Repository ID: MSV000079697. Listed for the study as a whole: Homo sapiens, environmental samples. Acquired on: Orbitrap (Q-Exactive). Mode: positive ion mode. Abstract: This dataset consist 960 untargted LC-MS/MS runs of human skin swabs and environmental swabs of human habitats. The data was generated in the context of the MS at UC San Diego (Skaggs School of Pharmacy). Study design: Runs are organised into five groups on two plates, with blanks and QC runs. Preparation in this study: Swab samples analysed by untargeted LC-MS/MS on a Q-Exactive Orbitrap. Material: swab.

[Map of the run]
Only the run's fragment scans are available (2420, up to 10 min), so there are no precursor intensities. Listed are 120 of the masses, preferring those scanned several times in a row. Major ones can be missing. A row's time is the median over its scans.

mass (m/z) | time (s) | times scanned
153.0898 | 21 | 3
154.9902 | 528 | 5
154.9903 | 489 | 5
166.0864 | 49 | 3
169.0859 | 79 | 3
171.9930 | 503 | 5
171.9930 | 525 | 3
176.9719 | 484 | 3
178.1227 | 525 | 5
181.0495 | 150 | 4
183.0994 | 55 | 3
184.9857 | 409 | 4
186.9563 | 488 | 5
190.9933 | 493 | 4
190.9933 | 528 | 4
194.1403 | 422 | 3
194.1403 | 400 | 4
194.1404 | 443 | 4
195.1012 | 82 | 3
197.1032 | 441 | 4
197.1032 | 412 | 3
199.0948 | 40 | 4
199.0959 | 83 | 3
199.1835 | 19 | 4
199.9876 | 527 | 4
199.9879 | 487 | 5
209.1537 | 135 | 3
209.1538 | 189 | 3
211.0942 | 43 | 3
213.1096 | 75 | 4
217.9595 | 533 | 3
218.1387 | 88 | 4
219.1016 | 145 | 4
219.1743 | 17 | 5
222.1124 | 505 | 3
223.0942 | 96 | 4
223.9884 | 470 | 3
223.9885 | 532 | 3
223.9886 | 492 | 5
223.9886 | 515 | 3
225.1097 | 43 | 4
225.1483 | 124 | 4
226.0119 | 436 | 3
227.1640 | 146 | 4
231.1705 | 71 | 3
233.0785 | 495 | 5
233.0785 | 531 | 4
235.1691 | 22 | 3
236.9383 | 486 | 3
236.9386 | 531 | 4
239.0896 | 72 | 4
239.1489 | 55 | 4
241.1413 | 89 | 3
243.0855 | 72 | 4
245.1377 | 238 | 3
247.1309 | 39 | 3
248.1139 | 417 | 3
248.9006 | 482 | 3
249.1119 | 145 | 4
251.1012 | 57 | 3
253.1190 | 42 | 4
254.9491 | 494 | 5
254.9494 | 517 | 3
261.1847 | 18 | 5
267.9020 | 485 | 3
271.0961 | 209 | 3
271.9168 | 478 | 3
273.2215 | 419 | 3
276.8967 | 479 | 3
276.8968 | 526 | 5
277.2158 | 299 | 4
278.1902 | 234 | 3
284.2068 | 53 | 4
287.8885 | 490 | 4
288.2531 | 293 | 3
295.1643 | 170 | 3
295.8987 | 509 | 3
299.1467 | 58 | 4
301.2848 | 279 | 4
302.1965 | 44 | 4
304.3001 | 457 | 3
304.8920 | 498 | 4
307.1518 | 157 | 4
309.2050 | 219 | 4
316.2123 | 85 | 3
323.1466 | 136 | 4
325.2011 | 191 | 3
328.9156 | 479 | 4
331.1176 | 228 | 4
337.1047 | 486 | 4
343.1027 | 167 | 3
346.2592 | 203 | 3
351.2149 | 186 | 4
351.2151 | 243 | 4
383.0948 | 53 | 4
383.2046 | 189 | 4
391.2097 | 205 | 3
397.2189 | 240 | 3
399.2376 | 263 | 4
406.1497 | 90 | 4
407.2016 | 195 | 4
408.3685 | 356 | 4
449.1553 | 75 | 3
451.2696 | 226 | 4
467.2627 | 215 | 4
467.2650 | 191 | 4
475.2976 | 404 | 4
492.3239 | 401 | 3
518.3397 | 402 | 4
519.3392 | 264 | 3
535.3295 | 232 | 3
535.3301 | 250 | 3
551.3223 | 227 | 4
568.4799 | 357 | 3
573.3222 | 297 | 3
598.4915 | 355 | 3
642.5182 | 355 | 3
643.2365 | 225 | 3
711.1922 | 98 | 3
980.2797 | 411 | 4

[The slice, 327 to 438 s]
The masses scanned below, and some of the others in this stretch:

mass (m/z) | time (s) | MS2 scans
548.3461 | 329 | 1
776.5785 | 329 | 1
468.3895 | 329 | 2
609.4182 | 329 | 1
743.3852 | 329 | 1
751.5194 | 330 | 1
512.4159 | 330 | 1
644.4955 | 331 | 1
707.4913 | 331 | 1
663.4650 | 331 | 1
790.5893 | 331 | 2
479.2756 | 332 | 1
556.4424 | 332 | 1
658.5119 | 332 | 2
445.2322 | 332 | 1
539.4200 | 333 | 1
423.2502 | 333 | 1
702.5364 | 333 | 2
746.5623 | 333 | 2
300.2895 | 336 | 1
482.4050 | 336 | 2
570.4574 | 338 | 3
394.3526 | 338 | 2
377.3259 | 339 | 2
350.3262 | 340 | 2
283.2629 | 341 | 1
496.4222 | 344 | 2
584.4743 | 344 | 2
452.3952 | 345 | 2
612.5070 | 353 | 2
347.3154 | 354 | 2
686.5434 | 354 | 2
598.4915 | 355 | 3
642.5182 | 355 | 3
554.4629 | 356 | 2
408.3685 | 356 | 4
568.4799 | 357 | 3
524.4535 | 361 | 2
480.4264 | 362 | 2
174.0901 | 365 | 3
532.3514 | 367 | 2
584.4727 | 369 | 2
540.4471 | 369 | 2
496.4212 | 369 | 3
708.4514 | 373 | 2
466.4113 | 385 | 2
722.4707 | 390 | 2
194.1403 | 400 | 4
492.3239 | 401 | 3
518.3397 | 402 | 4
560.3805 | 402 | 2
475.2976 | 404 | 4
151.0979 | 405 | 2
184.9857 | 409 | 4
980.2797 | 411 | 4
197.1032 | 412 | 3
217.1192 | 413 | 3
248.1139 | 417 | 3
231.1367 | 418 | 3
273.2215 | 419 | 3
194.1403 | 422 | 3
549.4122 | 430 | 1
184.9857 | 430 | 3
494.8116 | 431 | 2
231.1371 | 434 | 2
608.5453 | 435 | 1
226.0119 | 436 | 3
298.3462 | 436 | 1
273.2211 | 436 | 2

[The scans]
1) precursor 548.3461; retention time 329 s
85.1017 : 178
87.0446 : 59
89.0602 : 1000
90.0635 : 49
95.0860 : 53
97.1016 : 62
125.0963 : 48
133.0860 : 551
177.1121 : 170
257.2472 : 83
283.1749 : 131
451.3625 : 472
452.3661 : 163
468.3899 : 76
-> Tentatively CCCCCCCCCCCCOCCOCCOCCOCCOCCOCCOS(=O)(=O)O or a related isomer (C24H50O10S, [M+NH4]+). (p = 0.68). Class: Organic sulfuric acids and derivatives.
Fragment ions: 85.1017 = C6H13+; 87.0446 = C4H7O2+; 89.0602 = C4H9O2+; 95.0860 = C7H11+; 97.1016 = C7H13+; 133.0860 = C6H13O3+; 177.1121 = C8H17O4+; 257.2472 = C16H33O2+; 283.1749 = C12H27O7+; 451.3625 = C24H51O7+ loss of H3NO3S

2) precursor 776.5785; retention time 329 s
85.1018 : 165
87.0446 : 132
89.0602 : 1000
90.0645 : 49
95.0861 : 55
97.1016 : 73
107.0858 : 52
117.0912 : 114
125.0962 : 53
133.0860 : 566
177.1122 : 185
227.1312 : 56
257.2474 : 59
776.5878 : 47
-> Fragments with one fitting formula: 133.0860 C6H13O3+, 117.0912 C6H13O2+, 107.0858 C8H11+, 97.1016 C7H13+, 95.0861 C7H11+, 89.0602 C4H9O2+, 87.0446 C4H7O2+, 85.1018 C6H13+. Often a marker: 133.0860 (polyethylene glycol unit), 89.0602 (polyethylene glycol unit); isomers are possible.

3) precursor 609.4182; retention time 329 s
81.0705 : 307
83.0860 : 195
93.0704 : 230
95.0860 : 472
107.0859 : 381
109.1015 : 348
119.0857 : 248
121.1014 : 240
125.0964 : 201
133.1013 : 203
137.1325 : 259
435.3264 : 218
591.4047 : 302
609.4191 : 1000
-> Ion formula probably C38H57O6+. (p = 0.64).
Fragment ions: 81.0705 = C6H9+; 83.0860 = C6H11+; 93.0704 = C7H9+; 95.0860 = C7H11+; 107.0859 = C8H11+; 109.1015 = C8H13+; 119.0857 = C9H11+; 121.1014 = C9H13+; 133.1013 = C10H13+; 137.1325 = C10H17+; 435.3264 = C30H43O2+ loss of C8H14O4; 591.4047 = C38H55O5+ loss of H2O; 609.4191 = C38H57O6+ (precursor)

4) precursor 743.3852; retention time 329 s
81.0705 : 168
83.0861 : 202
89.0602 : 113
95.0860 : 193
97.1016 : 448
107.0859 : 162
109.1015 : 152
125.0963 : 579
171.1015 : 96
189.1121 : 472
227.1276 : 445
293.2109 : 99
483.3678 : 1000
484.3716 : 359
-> Candidate ion formulas, none certain: C37H59O15+ 0.71. The first would be C37H58O15 as [M+H]+. Under C37H59O15+: fragments: 483.3678 C28H51O6+, 293.2109 C18H29O3+, 227.1276 C12H19O4+, 189.1121 C9H17O4+, 171.1015 C9H15O3+, 109.1015 C8H13+, 107.0859 C8H11+, 97.1016 C7H13+, 95.0860 C7H11+, 89.0602 C4H9O2+, 83.0861 C6H11+, 81.0705 C6H9+.

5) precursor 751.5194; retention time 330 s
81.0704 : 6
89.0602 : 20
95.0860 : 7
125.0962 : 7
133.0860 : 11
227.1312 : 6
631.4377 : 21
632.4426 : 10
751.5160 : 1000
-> C37H76NaO13+; most likely C37H76O13 as [M+Na]+. No structure assigned. This ion alone may not settle the call. (p = 0.70).
Fragment ions: 81.0704 = C6H9+; 89.0602 = C4H9O2+; 95.0860 = C7H11+; 133.0860 = C6H13O3+; 631.4377 = C32H64NaO10+ loss of C5H12O3; 751.5160 = C37H76NaO13+ (precursor)

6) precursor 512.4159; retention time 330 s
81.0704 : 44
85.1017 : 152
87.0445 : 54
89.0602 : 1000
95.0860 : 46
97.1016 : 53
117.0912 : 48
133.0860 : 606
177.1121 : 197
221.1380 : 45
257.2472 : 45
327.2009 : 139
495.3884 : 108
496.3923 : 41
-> Tentatively Dodecylheptaglycol, CCCCCCCCCCCCOCCOCCOCCOCCOCCOCCOCCO or a related isomer (C26H54O8, [M+NH4]+). (p = 0.69). Class: Organooxygen compounds.
Fragment ions: 81.0704 = C6H9+; 85.1017 = C6H13+; 87.0445 = C4H7O2+; 89.0602 = C4H9O2+; 95.0860 = C7H11+; 97.1016 = C7H13+; 117.0912 = C6H13O2+; 133.0860 = C6H13O3+; 177.1121 = C8H17O4+; 221.1380 = C10H21O5+; 257.2472 = C16H33O2+; 327.2009 = C14H31O8+ loss of C12H27N; 495.3884 = C26H55O8+ loss of NH3

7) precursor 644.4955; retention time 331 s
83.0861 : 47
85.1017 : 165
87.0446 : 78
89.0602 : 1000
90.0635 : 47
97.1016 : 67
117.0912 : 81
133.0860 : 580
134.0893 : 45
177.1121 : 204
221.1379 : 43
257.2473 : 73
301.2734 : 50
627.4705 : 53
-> Tentatively CCCCCCCCCCCCOCCOCCOCCOCCOCCOCCOCCOCCOCCOCCO or a related isomer (C32H66O11, [M+NH4]+). (p = 0.65). Class: Organooxygen compounds.
Fragment ions: 83.0861 = C6H11+; 85.1017 = C6H13+; 87.0446 = C4H7O2+; 89.0602 = C4H9O2+; 97.1016 = C7H13+; 117.0912 = C6H13O2+; 133.0860 = C6H13O3+; 177.1121 = C8H17O4+; 221.1379 = C10H21O5+; 257.2473 = C16H33O2+; 301.2734 = C18H37O3+; 627.4705 = C32H67O11+ loss of NH3

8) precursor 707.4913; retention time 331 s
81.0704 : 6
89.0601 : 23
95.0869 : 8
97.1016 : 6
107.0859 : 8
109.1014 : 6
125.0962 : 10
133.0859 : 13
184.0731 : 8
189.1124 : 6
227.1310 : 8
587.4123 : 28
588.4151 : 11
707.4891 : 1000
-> C35H72NaO12+; most likely C35H72O12 as [M+Na]+. No structure assigned. This ion alone may not settle the call. (p = 0.75).
Fragment ions: 81.0704 = C6H9+; 89.0601 = C4H9O2+; 97.1016 = C7H13+; 107.0859 = C8H11+; 109.1014 = C8H13+; 133.0859 = C6H13O3+; 189.1124 = C9H17O4+; 587.4123 = C30H60NaO9+ loss of C5H12O3; 707.4891 = C35H72NaO12+ (precursor)

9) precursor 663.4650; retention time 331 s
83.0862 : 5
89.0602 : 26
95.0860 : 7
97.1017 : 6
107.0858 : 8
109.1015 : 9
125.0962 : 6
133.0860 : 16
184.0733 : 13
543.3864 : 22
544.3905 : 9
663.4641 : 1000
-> Candidate ion formulas, none certain: C33H68NaO11+ 0.33. Fragments with one fitting formula: 133.0860 C6H13O3+, 109.1015 C8H13+, 107.0858 C8H11+, 97.1017 C7H13+, 95.0860 C7H11+, 89.0602 C4H9O2+, 83.0862 C6H11+. Often a marker: 133.0860 (polyethylene glycol unit), 89.0602 (polyethylene glycol unit); isomers are possible.

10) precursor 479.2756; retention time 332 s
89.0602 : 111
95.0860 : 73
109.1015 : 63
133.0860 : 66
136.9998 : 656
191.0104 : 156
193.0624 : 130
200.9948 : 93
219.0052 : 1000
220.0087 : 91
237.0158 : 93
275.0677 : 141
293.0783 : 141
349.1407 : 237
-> Candidate ion formulas, none certain: C23H44O8P+ 0.25. Fragments with one fitting formula: 133.0860 C6H13O3+, 109.1015 C8H13+, 95.0860 C7H11+, 89.0602 C4H9O2+.

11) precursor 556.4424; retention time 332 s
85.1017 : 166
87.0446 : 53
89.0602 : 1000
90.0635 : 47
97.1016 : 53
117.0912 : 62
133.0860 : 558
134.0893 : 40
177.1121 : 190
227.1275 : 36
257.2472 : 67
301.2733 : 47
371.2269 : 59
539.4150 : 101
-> Tentatively Octaethylene glycol monododecyl ether, CCCCCCCCCCCCOCCOCCOCCOCCOCCOCCOCCOCCO or a related isomer (C28H58O9, [M+NH4]+). (p = 0.58). Class: Organooxygen compounds.
Fragment ions: 85.1017 = C6H13+; 87.0446 = C4H7O2+; 89.0602 = C4H9O2+; 97.1016 = C7H13+; 117.0912 = C6H13O2+; 133.0860 = C6H13O3+; 177.1121 = C8H17O4+; 257.2472 = C16H33O2+; 301.2733 = C18H37O3+; 371.2269 = C16H35O9+ loss of C12H27N; 539.4150 = C28H59O9+ loss of NH3

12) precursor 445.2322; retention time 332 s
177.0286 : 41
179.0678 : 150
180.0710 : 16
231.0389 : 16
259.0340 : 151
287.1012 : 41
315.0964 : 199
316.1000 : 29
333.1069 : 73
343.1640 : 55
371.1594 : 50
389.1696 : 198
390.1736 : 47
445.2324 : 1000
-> [M+Na]+ of C20H39O7P; best candidate, uncertain: dibutyl 2-dibutoxyphosphorylbutanedioate, CCCCOC(=O)CC(C(=O)OCCCC)P(=O)(OCCCC)OCCCC. (p = 0.53). Class: Organic phosphonic acids and derivatives.
Ranked candidates for C20H39O7P [M+Na]+: dibutyl 2-dibutoxyphosphorylbutanedioate, CCCCOC(=O)CC(C(=O)OCCCC)P(=O)(OCCCC)OCCCC, p=53%; CC(C)COC(=O)CC(C(=O)OCC(C)C)P(=O)(OCC(C)C)OCC(C)C (in silico), p=6%; none of these, p=41%
Fragment ions: 177.0286 = C4H11NaO4P+; 179.0678 = C8H12NaO3+; 231.0389 = C7H13NaO5P+; 259.0340 = C8H13NaO6P+ loss of C12H26O; 287.1012 = C11H21NaO5P+ loss of C9H18O2; 315.0964 = C12H21NaO6P+ loss of C8H18O; 333.1069 = C12H23NaO7P+ loss of C8H16; 343.1640 = C15H29NaO5P+ loss of C5H10O2; 371.1594 = C16H29NaO6P+ loss of C4H10O; 389.1696 = C16H31NaO7P+ loss of C4H8; 445.2324 = C20H39NaO7P+ (precursor)

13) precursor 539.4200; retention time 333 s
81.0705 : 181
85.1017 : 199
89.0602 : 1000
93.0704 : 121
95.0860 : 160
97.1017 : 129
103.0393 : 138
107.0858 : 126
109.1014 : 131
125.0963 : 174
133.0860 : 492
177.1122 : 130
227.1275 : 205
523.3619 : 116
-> Fragments with one fitting formula: 133.0860 C6H13O3+, 109.1014 C8H13+, 107.0858 C8H11+, 103.0393 C4H7O3+, 97.1017 C7H13+, 95.0860 C7H11+, 93.0704 C7H9+, 89.0602 C4H9O2+, 85.1017 C6H13+, 81.0705 C6H9+. Often a marker: 133.0860 (polyethylene glycol unit), 89.0602 (polyethylene glycol unit); isomers are possible.

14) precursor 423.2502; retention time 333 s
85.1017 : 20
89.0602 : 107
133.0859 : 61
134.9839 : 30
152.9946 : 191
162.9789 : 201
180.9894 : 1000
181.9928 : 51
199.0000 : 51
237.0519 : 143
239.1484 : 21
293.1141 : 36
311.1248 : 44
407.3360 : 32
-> Elutes with scan 12, and the two masses fit one molecule, C20H39O7P, as [M+Na]+ there and [M+H]+ here. Likely dibutyl 2-dibutoxyphosphorylbutanedioate, CCCCOC(=O)CC(C(=O)OCCCC)P(=O)(OCCCC)OCCCC (C20H39O7P, [M+H]+). (p = 0.75).
Ranked candidates for C20H39O7P [M+H]+: dibutyl 2-dibutoxyphosphorylbutanedioate, CCCCOC(=O)CC(C(=O)OCCCC)P(=O)(OCCCC)OCCCC, p=75%; none of these, p=25%
Fragment ions: 89.0602 = C4H9O2+; 133.0859 = C6H13O3+; 152.9946 = C3H6O5P+; 162.9789 = C4H4O5P+; 180.9894 = C4H6O6P+; 199.0000 = C4H8O7P+; 237.0519 = C8H14O6P+ loss of C12H26O; 311.1248 = C12H24O7P+ loss of C8H16

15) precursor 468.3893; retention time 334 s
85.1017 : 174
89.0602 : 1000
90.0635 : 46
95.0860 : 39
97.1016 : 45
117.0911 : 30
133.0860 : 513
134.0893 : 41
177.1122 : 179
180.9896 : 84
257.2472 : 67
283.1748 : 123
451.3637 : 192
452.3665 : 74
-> C24H54NO7+; most likely C24H50O7 as [M+NH4]+. No structure assigned. (p = 0.80). Class: Organooxygen compounds.
Ranked candidates for C24H50O7 [M+NH4]+: Hexaethylene glycol monododecyl ether, CCCCCCCCCCCCOCCOCCOCCOCCOCCOCCO, p=38%; CCCCCCCCCCC(C)OCCOCCOCCOCCOCCOCCO (in silico), p=5%; none of these, p=57%
Fragment ions: 85.1017 = C6H13+; 97.1016 = C7H13+; 257.2472 = C16H33O2+; 283.1748 = C12H27O7+ loss of C12H27N; 451.3637 = C24H51O7+ loss of NH3

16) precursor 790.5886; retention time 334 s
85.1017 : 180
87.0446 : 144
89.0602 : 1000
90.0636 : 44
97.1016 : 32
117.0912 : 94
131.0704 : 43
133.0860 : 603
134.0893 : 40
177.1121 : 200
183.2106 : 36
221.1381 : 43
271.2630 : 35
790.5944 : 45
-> C39H84NO14+; most likely C39H80O14 as [M+NH4]+. No structure assigned. (p = 0.84).
Ranked candidates for C39H80O14 [M+NH4]+: CCCCCCCCCCCCCOCCOCCOCCOCCOCCOCCOCCOCCOCCOCCOCCOCCOCCO, p=45%; CC(C)CCCCCCCCCCOCCOCCOCCOCCOCCOCCOCCOCCOCCOCCOCCOCCOCCO, p=5%; none of these, p=50%
Fragment ions: 85.1017 = C6H13+; 87.0446 = C4H7O2+; 89.0602 = C4H9O2+; 117.0912 = C6H13O2+; 131.0704 = C6H11O3+; 133.0860 = C6H13O3+; 177.1121 = C8H17O4+; 221.1381 = C10H21O5+; 790.5944 = C39H84NO14+ (precursor)

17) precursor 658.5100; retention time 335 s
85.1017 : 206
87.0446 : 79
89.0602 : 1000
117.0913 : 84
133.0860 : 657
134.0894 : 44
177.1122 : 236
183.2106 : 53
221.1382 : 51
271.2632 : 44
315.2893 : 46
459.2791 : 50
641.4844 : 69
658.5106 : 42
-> Tentatively C13-Alcohol-10-ethoxylate, CCCCCCCCCCCCCOCCOCCOCCOCCOCCOCCOCCOCCOCCOCCO or a related isomer (C33H68O11, [M+NH4]+). (p = 0.52). Class: Organooxygen compounds.
Ranked candidates for C33H68O11 [M+NH4]+: C13-Alcohol-10-ethoxylate, CCCCCCCCCCCCCOCCOCCOCCOCCOCCOCCOCCOCCOCCOCCO, p=41%; CC(C)CCCCCCCCCCOCCOCCOCCOCCOCCOCCOCCOCCOCCOCCO, p=5%; none of these, p=54%
Fragment ions: 85.1017 = C6H13+; 87.0446 = C4H7O2+; 89.0602 = C4H9O2+; 117.0913 = C6H13O2+; 133.0860 = C6H13O3+; 177.1122 = C8H17O4+; 183.2106 = C13H27+; 221.1382 = C10H21O5+; 271.2632 = C17H35O2+; 315.2893 = C19H39O3+; 459.2791 = C20H43O11+ loss of C13H29N; 641.4844 = C33H69O11+ loss of NH3; 658.5106 = C33H72NO11+ (precursor)

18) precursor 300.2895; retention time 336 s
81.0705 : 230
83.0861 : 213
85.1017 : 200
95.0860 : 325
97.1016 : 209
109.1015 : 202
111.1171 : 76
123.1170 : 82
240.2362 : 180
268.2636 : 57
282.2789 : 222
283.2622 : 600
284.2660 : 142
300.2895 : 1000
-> The ion is C18H38NO2+. (p = 1.00). Class: Organonitrogen compounds.
Fragment ions: 81.0705 = C6H9+; 83.0861 = C6H11+; 85.1017 = C6H13+; 95.0860 = C7H11+; 97.1016 = C7H13+; 109.1015 = C8H13+; 111.1171 = C8H15+ loss of C10H23NO2; 123.1170 = C9H15+; 268.2636 = C17H34NO+ loss of CH4O; 282.2789 = C18H36NO+ loss of H2O; 300.2895 = C18H38NO2+ (precursor)

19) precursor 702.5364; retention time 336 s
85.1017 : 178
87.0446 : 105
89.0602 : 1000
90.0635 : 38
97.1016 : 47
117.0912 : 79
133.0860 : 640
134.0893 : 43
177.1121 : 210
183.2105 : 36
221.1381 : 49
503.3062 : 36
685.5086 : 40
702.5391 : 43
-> Comes out with scan 8, and the two masses fit one molecule, C35H72O12, as [M+Na]+ there and [M+NH4]+ here. That would make the ion C35H76NO12+.
Ranked candidates for C35H72O12 [M+NH4]+: CCCCCCCCCCCCCOCCOCCOCCOCCOCCOCCOCCOCCOCCOCCOCCO, p=47%; CC(C)CCCCCCCCCCOCCOCCOCCOCCOCCOCCOCCOCCOCCOCCOCCO, p=4%; none of these, p=49%
Fragment ions: 85.1017 = C6H13+; 87.0446 = C4H7O2+; 89.0602 = C4H9O2+; 97.1016 = C7H13+; 117.0912 = C6H13O2+; 133.0860 = C6H13O3+; 177.1121 = C8H17O4+; 221.1381 = C10H21O5+; 685.5086 = C35H73O12+ loss of NH3; 702.5391 = C35H76NO12+ (precursor)

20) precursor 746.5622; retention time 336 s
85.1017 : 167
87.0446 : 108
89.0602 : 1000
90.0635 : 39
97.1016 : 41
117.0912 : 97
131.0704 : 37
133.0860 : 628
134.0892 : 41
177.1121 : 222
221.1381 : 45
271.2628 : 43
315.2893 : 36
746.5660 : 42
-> Comes out with scan 5, and together they fit one molecule, C37H76O13, as [M+Na]+ there and [M+NH4]+ here. Tentatively CCCCCCCCCCCCCOCCOCCOCCOCCOCCOCCOCCOCCOCCOCCOCCOCCO or a related isomer (C37H76O13, [M+NH4]+). (p = 0.51).
Ranked candidates for C37H76O13 [M+NH4]+: CCCCCCCCCCCCCOCCOCCOCCOCCOCCOCCOCCOCCOCCOCCOCCOCCO, p=37%; CC(C)CCCCCCCCCCOCCOCCOCCOCCOCCOCCOCCOCCOCCOCCOCCOCCO, p=4%; none of these, p=59%
Fragment ions: 85.1017 = C6H13+; 87.0446 = C4H7O2+; 89.0602 = C4H9O2+; 97.1016 = C7H13+; 117.0912 = C6H13O2+; 133.0860 = C6H13O3+; 177.1121 = C8H17O4+; 221.1381 = C10H21O5+; 271.2628 = C17H35O2+; 746.5660 = C37H80NO13+ (precursor)

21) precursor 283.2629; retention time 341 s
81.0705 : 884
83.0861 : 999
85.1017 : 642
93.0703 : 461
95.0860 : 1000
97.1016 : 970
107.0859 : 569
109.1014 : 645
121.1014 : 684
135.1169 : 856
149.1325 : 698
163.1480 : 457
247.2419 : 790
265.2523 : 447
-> Tentative: FA 18:1 (C18H34O2, [M+H]+). (fatty acid).
Fragment ions: 95.0860 = C7H11+ loss of C11H24O2; 97.1016 = C7H13+ loss of C11H22O2; 107.0859 = C8H11+; 109.1014 = C8H13+ loss of C10H22O2; 121.1014 = C9H13+; 135.1169 = C10H15+; 149.1325 = C11H17+; 247.2419 = C18H31+ loss of 2 H2O; 265.2523 = C18H33O+ loss of H2O

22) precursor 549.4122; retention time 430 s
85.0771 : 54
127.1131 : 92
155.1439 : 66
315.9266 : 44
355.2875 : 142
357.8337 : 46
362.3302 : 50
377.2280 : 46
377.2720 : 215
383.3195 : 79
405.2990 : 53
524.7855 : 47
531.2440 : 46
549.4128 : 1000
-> Ion formula probably C31H58NaO6+.

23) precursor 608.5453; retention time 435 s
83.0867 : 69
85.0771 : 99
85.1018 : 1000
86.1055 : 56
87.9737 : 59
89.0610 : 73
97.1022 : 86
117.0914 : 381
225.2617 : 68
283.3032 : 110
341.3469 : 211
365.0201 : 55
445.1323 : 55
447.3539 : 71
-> Fragments with one fitting formula: 117.0914 C6H13O2+, 85.1018 C6H13+.

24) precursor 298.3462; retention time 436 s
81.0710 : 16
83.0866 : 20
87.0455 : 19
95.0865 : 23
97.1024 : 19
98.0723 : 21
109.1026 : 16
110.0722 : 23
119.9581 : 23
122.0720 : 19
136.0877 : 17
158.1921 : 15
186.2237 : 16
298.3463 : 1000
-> Ion formula probably C20H44N+. This scan alone may not settle the call.

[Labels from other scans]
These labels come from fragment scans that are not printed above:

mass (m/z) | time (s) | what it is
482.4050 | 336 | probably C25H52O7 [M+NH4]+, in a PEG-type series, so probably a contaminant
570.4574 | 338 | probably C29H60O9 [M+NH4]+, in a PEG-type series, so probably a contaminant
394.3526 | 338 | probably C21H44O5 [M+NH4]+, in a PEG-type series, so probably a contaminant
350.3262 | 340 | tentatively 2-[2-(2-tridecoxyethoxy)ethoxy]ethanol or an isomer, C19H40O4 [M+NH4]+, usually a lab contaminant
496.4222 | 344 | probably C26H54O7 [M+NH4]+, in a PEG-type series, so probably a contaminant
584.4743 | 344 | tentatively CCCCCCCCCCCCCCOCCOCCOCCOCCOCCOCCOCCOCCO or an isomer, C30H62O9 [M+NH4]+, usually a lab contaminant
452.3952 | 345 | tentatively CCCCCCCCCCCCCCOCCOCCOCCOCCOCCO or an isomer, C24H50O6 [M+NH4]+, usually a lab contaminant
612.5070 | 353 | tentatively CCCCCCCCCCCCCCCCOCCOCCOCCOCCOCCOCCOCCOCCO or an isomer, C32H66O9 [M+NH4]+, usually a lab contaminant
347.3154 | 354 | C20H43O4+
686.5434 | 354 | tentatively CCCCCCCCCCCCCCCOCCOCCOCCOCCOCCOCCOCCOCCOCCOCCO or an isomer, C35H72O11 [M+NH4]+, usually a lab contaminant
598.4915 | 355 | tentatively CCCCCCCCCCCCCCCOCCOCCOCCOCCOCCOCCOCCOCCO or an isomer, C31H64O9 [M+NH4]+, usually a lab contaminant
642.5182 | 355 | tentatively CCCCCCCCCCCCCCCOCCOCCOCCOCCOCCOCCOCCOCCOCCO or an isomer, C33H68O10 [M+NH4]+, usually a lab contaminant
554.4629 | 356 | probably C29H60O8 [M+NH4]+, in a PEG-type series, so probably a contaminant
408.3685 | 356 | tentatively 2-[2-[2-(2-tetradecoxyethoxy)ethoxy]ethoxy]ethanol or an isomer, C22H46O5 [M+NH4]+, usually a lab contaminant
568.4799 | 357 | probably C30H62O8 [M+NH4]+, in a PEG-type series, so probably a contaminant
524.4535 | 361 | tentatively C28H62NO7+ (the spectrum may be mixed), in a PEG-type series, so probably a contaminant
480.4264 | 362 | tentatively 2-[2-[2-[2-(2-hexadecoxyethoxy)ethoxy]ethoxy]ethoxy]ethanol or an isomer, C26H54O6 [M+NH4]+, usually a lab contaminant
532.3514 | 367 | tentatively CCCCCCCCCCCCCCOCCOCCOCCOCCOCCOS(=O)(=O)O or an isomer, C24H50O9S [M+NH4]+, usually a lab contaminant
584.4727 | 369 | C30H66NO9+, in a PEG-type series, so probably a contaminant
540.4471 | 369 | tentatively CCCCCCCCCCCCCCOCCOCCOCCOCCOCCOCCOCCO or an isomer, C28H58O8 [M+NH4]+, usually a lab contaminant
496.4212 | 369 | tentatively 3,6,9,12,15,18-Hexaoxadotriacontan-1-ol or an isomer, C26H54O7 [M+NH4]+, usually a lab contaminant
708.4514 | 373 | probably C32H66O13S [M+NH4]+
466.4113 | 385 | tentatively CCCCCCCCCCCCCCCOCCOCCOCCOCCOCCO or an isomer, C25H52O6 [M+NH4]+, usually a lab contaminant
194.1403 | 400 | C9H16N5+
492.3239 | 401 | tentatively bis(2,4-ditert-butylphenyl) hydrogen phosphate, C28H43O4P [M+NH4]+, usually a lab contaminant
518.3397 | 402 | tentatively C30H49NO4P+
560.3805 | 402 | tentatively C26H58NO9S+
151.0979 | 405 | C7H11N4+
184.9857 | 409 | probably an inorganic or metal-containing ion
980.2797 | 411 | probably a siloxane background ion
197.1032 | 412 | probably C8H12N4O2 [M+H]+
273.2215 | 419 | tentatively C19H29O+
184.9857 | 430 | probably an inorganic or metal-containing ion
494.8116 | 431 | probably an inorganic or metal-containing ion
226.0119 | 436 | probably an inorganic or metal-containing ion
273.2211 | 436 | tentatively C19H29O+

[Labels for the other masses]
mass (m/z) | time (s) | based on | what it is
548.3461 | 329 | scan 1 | tentatively CCCCCCCCCCCCOCCOCCOCCOCCOCCOCCOS(=O)(=O)O or an isomer, C24H50O10S [M+NH4]+, usually a lab contaminant
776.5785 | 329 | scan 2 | unknown
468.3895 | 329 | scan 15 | probably C24H50O7 [M+NH4]+, in a PEG-type series, so probably a contaminant
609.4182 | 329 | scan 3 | tentatively C38H57O6+
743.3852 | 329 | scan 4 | unknown
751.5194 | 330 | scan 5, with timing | probably [M+Na]+ of the molecule that gives 746.5623 (C37H76O13), usually a lab contaminant
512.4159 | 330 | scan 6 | tentatively Dodecylheptaglycol or an isomer, C26H54O8 [M+NH4]+, usually a lab contaminant
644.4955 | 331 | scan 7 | tentatively CCCCCCCCCCCCOCCOCCOCCOCCOCCOCCOCCOCCOCCOCCO or an isomer, C32H66O11 [M+NH4]+, usually a lab contaminant
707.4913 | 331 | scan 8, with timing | probably [M+Na]+ of the molecule that gives 702.5364 (C35H72O12)
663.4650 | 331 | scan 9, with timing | probably [M+Na]+ of the molecule that gives 658.5119 (tentatively C13-Alcohol-10-ethoxylate or an isomer), usually a lab contaminant
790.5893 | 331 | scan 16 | probably C39H80O14 [M+NH4]+
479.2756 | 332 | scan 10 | unknown
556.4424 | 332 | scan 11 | tentatively Octaethylene glycol monododecyl ether or an isomer, C28H58O9 [M+NH4]+, usually a lab contaminant
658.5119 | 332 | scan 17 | tentatively C13-Alcohol-10-ethoxylate or an isomer, C33H68O11 [M+NH4]+, usually a lab contaminant
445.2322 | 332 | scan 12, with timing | probably [M+Na]+ of the molecule that gives 423.2502 (likely dibutyl 2-dibutoxyphosphorylbutanedioate), usually a lab contaminant
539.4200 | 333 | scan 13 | unknown
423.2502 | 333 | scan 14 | likely dibutyl 2-dibutoxyphosphorylbutanedioate, C20H39O7P [M+H]+, usually a lab contaminant
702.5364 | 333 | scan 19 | probably C35H72O12 [M+NH4]+
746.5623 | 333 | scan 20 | tentatively CCCCCCCCCCCCCOCCOCCOCCOCCOCCOCCOCCOCCOCCOCCOCCOCCO or an isomer, C37H76O13 [M+NH4]+, usually a lab contaminant
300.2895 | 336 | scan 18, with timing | probably [M+NH4]+ of the molecule that gives 283.2629 (tentatively FA 18:1 or an isomer)
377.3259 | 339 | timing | probably [M+H]+ of the molecule that gives 394.3526 (C21H44O5), in a PEG-type series, so probably a contaminant
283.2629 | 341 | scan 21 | tentatively FA 18:1 or an isomer, C18H34O2 [M+H]+
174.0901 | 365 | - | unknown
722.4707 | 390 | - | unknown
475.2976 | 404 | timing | probably [M+H]+ of the molecule that gives 492.3239 (C28H43O4P), usually a lab contaminant
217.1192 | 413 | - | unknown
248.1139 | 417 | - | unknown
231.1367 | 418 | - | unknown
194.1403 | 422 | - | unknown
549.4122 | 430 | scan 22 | tentatively C31H58NaO6+
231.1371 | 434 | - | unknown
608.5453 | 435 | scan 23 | unknown
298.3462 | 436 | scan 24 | tentatively C20H44N+

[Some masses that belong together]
- At 332 s, 2 masses probably come from one molecule, tentatively C13-Alcohol-10-ethoxylate or an isomer (C33H68O11), usually a lab contaminant: 658.5119 [M+NH4]+ and 663.4650 [M+Na]+.
- At 333 s, 2 masses probably come from one molecule, likely dibutyl 2-dibutoxyphosphorylbutanedioate (C20H39O7P), usually a lab contaminant: 423.2502 [M+H]+ and 445.2322 [M+Na]+.
- At 333 s, 2 masses probably come from one molecule, C35H72O12: 702.5364 [M+NH4]+ and 707.4913 [M+Na]+.
- At 333 s, 2 masses probably come from one molecule, tentatively CCCCCCCCCCCCCOCCOCCOCCOCCOCCOCCOCCOCCOCCOCCOCCOCCO or an isomer (C37H76O13), usually a lab contaminant: 746.5623 [M+NH4]+ and 751.5194 [M+Na]+.
- At 338 s, 2 masses probably come from one molecule, C21H44O5, in a PEG-type series, so probably a contaminant: 394.3526 [M+NH4]+ and 377.3259 [M+H]+.
- At 341 s, 2 masses probably come from one molecule, tentatively FA 18:1 or an isomer (C18H34O2): 283.2629 [M+H]+ and 300.2895 [M+NH4]+.
- At 401 s, 2 masses probably come from one molecule, tentatively bis(2,4-ditert-butylphenyl) hydrogen phosphate (C28H43O4P), usually a lab contaminant: 492.3239 [M+NH4]+ and 475.2976 [M+H]+.